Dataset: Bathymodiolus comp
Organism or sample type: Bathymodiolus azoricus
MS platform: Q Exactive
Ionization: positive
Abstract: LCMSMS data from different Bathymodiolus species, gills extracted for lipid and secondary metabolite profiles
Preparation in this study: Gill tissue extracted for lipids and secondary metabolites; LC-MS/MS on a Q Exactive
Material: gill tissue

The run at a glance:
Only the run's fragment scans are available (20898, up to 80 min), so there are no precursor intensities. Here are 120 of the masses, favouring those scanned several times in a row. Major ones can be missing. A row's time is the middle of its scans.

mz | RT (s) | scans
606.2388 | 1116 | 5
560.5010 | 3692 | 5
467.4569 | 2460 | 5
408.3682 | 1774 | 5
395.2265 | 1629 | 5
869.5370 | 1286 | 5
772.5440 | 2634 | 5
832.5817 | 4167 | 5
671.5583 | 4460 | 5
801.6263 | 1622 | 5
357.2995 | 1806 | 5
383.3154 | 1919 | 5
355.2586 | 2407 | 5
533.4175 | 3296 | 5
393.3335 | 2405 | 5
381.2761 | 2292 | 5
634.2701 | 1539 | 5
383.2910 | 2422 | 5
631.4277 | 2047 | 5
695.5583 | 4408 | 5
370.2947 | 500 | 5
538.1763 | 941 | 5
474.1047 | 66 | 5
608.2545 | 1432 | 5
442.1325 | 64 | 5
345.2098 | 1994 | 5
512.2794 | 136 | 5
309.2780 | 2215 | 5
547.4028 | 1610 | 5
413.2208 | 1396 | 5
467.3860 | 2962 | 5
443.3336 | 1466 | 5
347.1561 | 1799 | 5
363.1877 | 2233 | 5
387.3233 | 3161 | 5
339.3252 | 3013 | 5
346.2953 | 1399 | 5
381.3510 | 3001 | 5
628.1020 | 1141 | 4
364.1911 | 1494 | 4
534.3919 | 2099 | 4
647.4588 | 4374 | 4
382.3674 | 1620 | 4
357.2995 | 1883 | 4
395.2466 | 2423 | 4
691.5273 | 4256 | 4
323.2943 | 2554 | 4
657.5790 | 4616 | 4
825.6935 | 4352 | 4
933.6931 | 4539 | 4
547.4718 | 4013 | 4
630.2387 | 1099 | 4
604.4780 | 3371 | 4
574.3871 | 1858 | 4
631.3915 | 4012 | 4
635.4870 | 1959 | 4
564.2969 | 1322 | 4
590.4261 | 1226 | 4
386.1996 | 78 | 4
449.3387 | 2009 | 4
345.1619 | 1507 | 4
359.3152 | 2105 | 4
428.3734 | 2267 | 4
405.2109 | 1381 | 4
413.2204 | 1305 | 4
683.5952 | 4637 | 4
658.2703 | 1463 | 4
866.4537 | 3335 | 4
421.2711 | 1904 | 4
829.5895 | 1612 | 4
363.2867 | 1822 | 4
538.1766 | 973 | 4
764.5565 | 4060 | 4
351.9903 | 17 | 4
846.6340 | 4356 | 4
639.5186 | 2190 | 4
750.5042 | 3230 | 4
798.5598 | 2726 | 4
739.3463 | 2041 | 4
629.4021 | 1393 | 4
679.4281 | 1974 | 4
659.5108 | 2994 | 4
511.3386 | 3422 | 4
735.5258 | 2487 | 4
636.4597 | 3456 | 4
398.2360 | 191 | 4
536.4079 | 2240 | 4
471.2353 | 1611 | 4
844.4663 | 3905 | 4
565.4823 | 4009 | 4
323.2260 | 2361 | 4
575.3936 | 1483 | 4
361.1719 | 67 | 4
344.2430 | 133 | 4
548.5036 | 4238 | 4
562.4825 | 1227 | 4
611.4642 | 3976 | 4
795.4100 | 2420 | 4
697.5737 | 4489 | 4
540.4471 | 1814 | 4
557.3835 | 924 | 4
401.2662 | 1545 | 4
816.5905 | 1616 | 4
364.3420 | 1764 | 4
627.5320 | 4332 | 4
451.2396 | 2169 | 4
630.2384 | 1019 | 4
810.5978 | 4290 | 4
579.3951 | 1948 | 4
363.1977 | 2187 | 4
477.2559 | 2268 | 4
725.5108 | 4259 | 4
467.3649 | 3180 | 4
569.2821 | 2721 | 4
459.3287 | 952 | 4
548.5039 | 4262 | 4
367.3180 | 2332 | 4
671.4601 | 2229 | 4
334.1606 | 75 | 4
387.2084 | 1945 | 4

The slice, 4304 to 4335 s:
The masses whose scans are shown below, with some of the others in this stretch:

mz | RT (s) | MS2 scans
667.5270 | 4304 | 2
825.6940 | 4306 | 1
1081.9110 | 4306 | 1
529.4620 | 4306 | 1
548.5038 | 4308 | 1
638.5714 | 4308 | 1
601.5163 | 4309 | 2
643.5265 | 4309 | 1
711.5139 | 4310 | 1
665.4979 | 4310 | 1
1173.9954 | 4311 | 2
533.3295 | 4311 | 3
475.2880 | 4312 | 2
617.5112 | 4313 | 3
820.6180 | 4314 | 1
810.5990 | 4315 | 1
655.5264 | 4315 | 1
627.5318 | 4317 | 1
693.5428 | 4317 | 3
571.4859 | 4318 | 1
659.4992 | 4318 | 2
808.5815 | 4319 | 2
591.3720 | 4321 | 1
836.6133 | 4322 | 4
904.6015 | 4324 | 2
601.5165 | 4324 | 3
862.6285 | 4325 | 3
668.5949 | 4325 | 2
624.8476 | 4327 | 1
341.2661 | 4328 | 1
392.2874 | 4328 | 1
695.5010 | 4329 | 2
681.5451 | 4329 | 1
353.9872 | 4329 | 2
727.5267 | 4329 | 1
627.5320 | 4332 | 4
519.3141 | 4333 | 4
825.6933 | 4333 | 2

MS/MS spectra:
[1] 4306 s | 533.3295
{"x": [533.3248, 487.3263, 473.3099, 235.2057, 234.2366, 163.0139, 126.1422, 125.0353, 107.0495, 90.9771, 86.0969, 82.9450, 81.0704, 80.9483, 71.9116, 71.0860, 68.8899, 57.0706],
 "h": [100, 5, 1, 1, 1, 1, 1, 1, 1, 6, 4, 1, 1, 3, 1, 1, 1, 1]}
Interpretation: Losses from the precursor: CH2O2 to 487.3263, C2H4O2 to 473.3099. Low-mass fragments fit 107.0495 C7H7O+, 86.0969 C5H12N+, 81.0704 C6H9+, 71.0860 C5H11+, 57.0706 C4H9+. Commonly read as 86.0969 (leucine or isoleucine immonium), though other structures fit.

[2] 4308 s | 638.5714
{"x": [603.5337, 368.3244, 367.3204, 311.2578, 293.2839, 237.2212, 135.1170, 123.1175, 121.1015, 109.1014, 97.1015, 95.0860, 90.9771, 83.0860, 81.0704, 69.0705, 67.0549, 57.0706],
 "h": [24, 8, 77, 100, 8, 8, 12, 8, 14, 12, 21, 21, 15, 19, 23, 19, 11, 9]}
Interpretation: [M+NH4]+ of DG 16:1_20:1, C39H72O5 (rule-based lipid annotation). Chain lengths come from the fragments; sn-positions and double-bond positions are open.

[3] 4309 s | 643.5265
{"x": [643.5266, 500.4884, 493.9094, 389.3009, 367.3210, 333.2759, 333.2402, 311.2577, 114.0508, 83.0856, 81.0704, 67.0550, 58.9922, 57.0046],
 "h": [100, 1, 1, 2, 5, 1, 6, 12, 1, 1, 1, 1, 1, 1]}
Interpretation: Comes out with scan 2, and the two masses fit one molecule, C39H72O5, as [M+NH4]+ there and [M+Na]+ here. So this ion is probably C39H72NaO5+.

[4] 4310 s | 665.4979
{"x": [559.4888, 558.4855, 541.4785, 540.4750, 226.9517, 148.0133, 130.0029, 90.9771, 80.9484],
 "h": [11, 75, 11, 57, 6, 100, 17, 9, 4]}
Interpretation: Best ion formula, uncertain: C36H71N2NaO5P+. This ion alone may not settle the call. (p = 0.69)

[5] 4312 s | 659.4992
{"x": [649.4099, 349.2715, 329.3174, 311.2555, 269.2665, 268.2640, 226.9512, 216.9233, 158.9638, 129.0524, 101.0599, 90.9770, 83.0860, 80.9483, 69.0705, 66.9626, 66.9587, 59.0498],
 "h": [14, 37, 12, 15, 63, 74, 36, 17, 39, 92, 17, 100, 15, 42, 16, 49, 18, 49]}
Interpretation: Best ion formula, uncertain: C39H72KO5+. This ion alone may not settle the call.

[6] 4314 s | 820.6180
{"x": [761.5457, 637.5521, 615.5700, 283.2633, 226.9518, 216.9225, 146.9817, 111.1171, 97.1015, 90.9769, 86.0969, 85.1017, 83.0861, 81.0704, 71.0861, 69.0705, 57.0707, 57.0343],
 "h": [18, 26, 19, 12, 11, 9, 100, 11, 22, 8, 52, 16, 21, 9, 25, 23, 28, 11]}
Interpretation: Losses from the precursor: C3H9N to 761.5457. A weak lead: PC O-38:3, C46H88NO7P, [M+Na]+. (p = 0.55)

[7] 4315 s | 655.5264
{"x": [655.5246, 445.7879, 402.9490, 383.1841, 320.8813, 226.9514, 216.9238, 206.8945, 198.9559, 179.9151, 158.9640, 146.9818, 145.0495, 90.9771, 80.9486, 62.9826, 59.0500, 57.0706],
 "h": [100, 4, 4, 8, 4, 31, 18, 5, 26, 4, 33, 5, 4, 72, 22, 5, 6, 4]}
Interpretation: Likely inorganic or metal-containing ion. (p = 0.80)

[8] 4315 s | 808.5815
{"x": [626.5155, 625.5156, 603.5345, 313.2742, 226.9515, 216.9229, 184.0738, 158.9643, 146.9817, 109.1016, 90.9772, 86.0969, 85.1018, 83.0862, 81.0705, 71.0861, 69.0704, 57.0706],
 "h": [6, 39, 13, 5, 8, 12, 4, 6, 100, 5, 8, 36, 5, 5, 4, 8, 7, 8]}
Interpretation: Likely formula C44H84NO8P ([M+Na]+, ion C44H84NNaO8P+). (p = 0.80) Likely class: Glycerophospholipids.

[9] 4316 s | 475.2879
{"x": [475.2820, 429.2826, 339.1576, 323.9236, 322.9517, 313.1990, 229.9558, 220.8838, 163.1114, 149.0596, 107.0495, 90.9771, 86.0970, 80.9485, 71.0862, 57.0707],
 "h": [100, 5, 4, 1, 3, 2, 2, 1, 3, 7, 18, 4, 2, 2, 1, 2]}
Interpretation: Losses from the precursor: CH2O2 to 429.2826. Low-mass fragments fit 107.0495 C7H7O+, 86.0970 C5H12N+.

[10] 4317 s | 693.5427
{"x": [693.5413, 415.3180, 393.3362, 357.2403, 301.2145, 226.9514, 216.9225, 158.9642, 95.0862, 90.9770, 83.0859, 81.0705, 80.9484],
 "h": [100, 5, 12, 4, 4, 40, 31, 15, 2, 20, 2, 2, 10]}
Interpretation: Likely inorganic or metal-containing ion. (p = 0.80)

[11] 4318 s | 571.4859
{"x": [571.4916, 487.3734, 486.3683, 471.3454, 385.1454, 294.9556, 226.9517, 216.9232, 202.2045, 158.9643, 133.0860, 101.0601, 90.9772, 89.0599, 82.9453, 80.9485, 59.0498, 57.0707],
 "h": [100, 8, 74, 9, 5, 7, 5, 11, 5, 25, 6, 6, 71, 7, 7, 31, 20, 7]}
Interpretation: Low-mass fragments fit 101.0601 C5H9O2+, 89.0599 C4H9O2+, 59.0498 C3H7O+, 57.0707 C4H9+.

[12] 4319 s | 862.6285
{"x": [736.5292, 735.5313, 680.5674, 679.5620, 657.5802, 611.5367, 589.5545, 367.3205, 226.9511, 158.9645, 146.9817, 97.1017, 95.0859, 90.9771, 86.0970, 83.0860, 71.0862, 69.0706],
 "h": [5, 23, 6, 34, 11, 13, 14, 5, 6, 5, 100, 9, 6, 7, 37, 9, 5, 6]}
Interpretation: Best ion formula, uncertain: C48H90NNaO8P+. (p = 0.64)

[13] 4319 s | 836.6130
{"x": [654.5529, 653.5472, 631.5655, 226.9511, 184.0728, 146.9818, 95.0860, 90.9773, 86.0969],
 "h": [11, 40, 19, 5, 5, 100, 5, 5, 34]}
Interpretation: Fragment formulas: 146.9818 C2H5NaO4P+, 95.0860 C7H11+, 86.0969 C5H12N+. Likely formula C46H88NO8P ([M+Na]+, ion C46H88NNaO8P+). (p = 0.88)

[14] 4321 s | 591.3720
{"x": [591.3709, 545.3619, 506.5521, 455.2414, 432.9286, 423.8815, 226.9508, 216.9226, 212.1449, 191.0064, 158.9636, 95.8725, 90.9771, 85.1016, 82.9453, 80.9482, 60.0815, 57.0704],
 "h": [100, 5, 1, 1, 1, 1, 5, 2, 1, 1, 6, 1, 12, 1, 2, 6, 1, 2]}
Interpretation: Low-mass fragments fit 85.1016 C6H13+, 60.0815 C3H10N+, 57.0704 C4H9+.

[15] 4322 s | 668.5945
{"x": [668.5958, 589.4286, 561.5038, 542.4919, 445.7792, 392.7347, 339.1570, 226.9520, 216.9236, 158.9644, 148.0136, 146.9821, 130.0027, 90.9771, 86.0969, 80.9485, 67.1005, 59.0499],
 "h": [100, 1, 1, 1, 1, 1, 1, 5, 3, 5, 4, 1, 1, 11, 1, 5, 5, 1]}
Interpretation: Likely inorganic or metal-containing ion. (p = 0.80)

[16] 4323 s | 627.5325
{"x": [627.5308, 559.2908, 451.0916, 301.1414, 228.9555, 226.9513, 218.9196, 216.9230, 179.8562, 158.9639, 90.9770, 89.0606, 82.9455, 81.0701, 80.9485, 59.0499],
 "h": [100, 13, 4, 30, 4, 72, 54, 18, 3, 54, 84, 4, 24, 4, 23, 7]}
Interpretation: Likely inorganic or metal-containing ion. (p = 0.80)

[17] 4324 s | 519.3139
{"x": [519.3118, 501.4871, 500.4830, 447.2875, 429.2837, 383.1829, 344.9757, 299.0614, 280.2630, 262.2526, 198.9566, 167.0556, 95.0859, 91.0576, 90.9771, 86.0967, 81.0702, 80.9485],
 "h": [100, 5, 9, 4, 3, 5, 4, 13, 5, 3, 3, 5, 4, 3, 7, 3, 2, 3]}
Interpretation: Low-mass fragments fit 95.0859 C7H11+, 86.0967 C5H12N+, 81.0702 C6H9+. Commonly read as 86.0967 (leucine or isoleucine immonium), though other structures fit.

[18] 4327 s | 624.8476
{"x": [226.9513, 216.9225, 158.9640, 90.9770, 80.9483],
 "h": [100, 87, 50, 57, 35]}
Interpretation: Likely inorganic or metal-containing ion. (p = 0.80)

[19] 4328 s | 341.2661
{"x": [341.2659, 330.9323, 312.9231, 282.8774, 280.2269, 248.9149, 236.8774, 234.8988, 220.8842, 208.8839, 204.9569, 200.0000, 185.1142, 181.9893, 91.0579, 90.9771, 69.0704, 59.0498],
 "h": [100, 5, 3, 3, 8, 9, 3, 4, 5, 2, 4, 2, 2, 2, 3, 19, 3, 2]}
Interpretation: Low-mass fragments fit 69.0704 C5H9+, 59.0498 C3H7O+.

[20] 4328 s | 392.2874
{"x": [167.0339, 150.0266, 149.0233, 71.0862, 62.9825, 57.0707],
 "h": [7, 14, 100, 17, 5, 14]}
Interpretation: Low-mass fragments fit 71.0862 C5H11+, 57.0707 C4H9+.

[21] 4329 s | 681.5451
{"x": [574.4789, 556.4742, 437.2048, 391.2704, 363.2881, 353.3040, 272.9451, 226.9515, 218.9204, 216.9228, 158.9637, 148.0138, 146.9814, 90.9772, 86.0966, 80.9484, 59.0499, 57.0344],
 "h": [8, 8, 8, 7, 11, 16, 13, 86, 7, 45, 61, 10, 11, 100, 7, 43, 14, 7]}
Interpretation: Likely inorganic or metal-containing ion. (p = 0.80)

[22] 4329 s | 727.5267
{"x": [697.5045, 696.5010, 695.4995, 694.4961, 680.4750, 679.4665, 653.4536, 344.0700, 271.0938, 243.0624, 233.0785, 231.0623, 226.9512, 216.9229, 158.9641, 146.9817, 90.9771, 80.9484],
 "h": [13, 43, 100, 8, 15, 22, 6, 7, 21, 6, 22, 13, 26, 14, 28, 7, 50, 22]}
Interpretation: Unknown.

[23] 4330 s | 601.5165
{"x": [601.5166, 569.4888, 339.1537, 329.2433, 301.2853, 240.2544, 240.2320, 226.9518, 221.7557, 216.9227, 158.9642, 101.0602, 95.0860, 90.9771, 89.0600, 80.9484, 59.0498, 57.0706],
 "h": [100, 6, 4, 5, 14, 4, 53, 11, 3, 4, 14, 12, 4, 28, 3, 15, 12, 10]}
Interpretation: Low-mass fragments fit 101.0602 C5H9O2+, 95.0860 C7H11+, 89.0600 C4H9O2+, 59.0498 C3H7O+, 57.0706 C4H9+.

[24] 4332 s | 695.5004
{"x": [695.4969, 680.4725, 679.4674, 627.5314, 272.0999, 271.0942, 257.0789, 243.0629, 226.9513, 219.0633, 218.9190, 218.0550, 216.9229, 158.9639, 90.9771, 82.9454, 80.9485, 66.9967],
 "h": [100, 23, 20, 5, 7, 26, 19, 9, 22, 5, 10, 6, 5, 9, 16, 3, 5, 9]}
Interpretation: Not annotated.

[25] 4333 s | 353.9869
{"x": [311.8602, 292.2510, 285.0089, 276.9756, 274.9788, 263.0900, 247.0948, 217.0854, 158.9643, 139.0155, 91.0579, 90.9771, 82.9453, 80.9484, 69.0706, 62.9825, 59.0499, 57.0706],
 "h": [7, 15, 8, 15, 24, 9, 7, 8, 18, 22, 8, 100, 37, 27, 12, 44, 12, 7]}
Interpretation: Likely inorganic or metal-containing ion. (p = 0.80)

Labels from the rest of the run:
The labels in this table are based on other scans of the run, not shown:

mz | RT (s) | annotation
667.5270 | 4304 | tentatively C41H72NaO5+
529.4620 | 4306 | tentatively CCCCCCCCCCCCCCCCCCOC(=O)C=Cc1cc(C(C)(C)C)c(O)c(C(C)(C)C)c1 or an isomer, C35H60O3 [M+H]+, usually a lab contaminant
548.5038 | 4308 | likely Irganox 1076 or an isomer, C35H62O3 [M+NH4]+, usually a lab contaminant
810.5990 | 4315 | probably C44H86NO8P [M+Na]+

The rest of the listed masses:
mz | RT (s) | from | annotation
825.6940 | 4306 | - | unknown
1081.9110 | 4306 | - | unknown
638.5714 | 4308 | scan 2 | DG 16:1_20:1, C39H72O5 [M+NH4]+
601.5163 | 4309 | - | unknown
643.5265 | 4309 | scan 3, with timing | probably [M+Na]+ of the molecule that gives 638.5714 (DG 16:1_20:1)
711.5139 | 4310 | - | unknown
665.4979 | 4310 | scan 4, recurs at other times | tentatively C36H71N2NaO5P+ (perhaps background, or a peak's tail)
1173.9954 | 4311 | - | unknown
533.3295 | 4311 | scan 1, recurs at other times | unknown (perhaps background, or a peak's tail)
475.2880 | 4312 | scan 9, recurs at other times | unknown (perhaps background, or a peak's tail)
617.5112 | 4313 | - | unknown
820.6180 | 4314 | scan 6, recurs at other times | tentatively PC O-38:3, C46H88NO7P [M+Na]+ (perhaps background, or a peak's tail)
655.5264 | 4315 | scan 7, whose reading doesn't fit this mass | unknown
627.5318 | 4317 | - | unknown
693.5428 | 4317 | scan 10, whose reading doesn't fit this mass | unknown
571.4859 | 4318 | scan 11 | unknown
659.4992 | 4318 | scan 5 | tentatively C39H72KO5+
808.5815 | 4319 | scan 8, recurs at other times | probably C44H84NO8P [M+Na]+ (perhaps background, or a peak's tail)
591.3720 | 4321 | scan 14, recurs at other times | unknown (perhaps background, or a peak's tail)
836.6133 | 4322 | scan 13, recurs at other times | probably C46H88NO8P [M+Na]+ (perhaps background, or a peak's tail)
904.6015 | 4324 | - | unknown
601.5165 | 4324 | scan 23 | unknown
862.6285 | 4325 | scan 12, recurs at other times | tentatively C48H90NNaO8P+ (perhaps background, or a peak's tail)
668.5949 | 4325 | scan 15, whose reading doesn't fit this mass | unknown
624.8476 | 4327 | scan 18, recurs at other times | probably an inorganic or metal-containing ion (perhaps background, or a peak's tail)
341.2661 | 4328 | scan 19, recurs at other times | unknown (perhaps background, or a peak's tail)
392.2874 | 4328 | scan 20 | unknown
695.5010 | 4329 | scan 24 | unknown
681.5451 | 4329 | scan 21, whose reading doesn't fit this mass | unknown
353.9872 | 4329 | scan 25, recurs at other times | probably an inorganic or metal-containing ion (perhaps background, or a peak's tail)
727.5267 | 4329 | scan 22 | unknown
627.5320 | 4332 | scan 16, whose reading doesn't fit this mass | unknown
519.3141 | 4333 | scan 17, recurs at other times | unknown (perhaps background, or a peak's tail)
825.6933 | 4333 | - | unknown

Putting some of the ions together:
- At 4308 s, 2 masses probably come from one molecule, DG 16:1_20:1 (C39H72O5): 638.5714 [M+NH4]+ and 643.5265 [M+Na]+.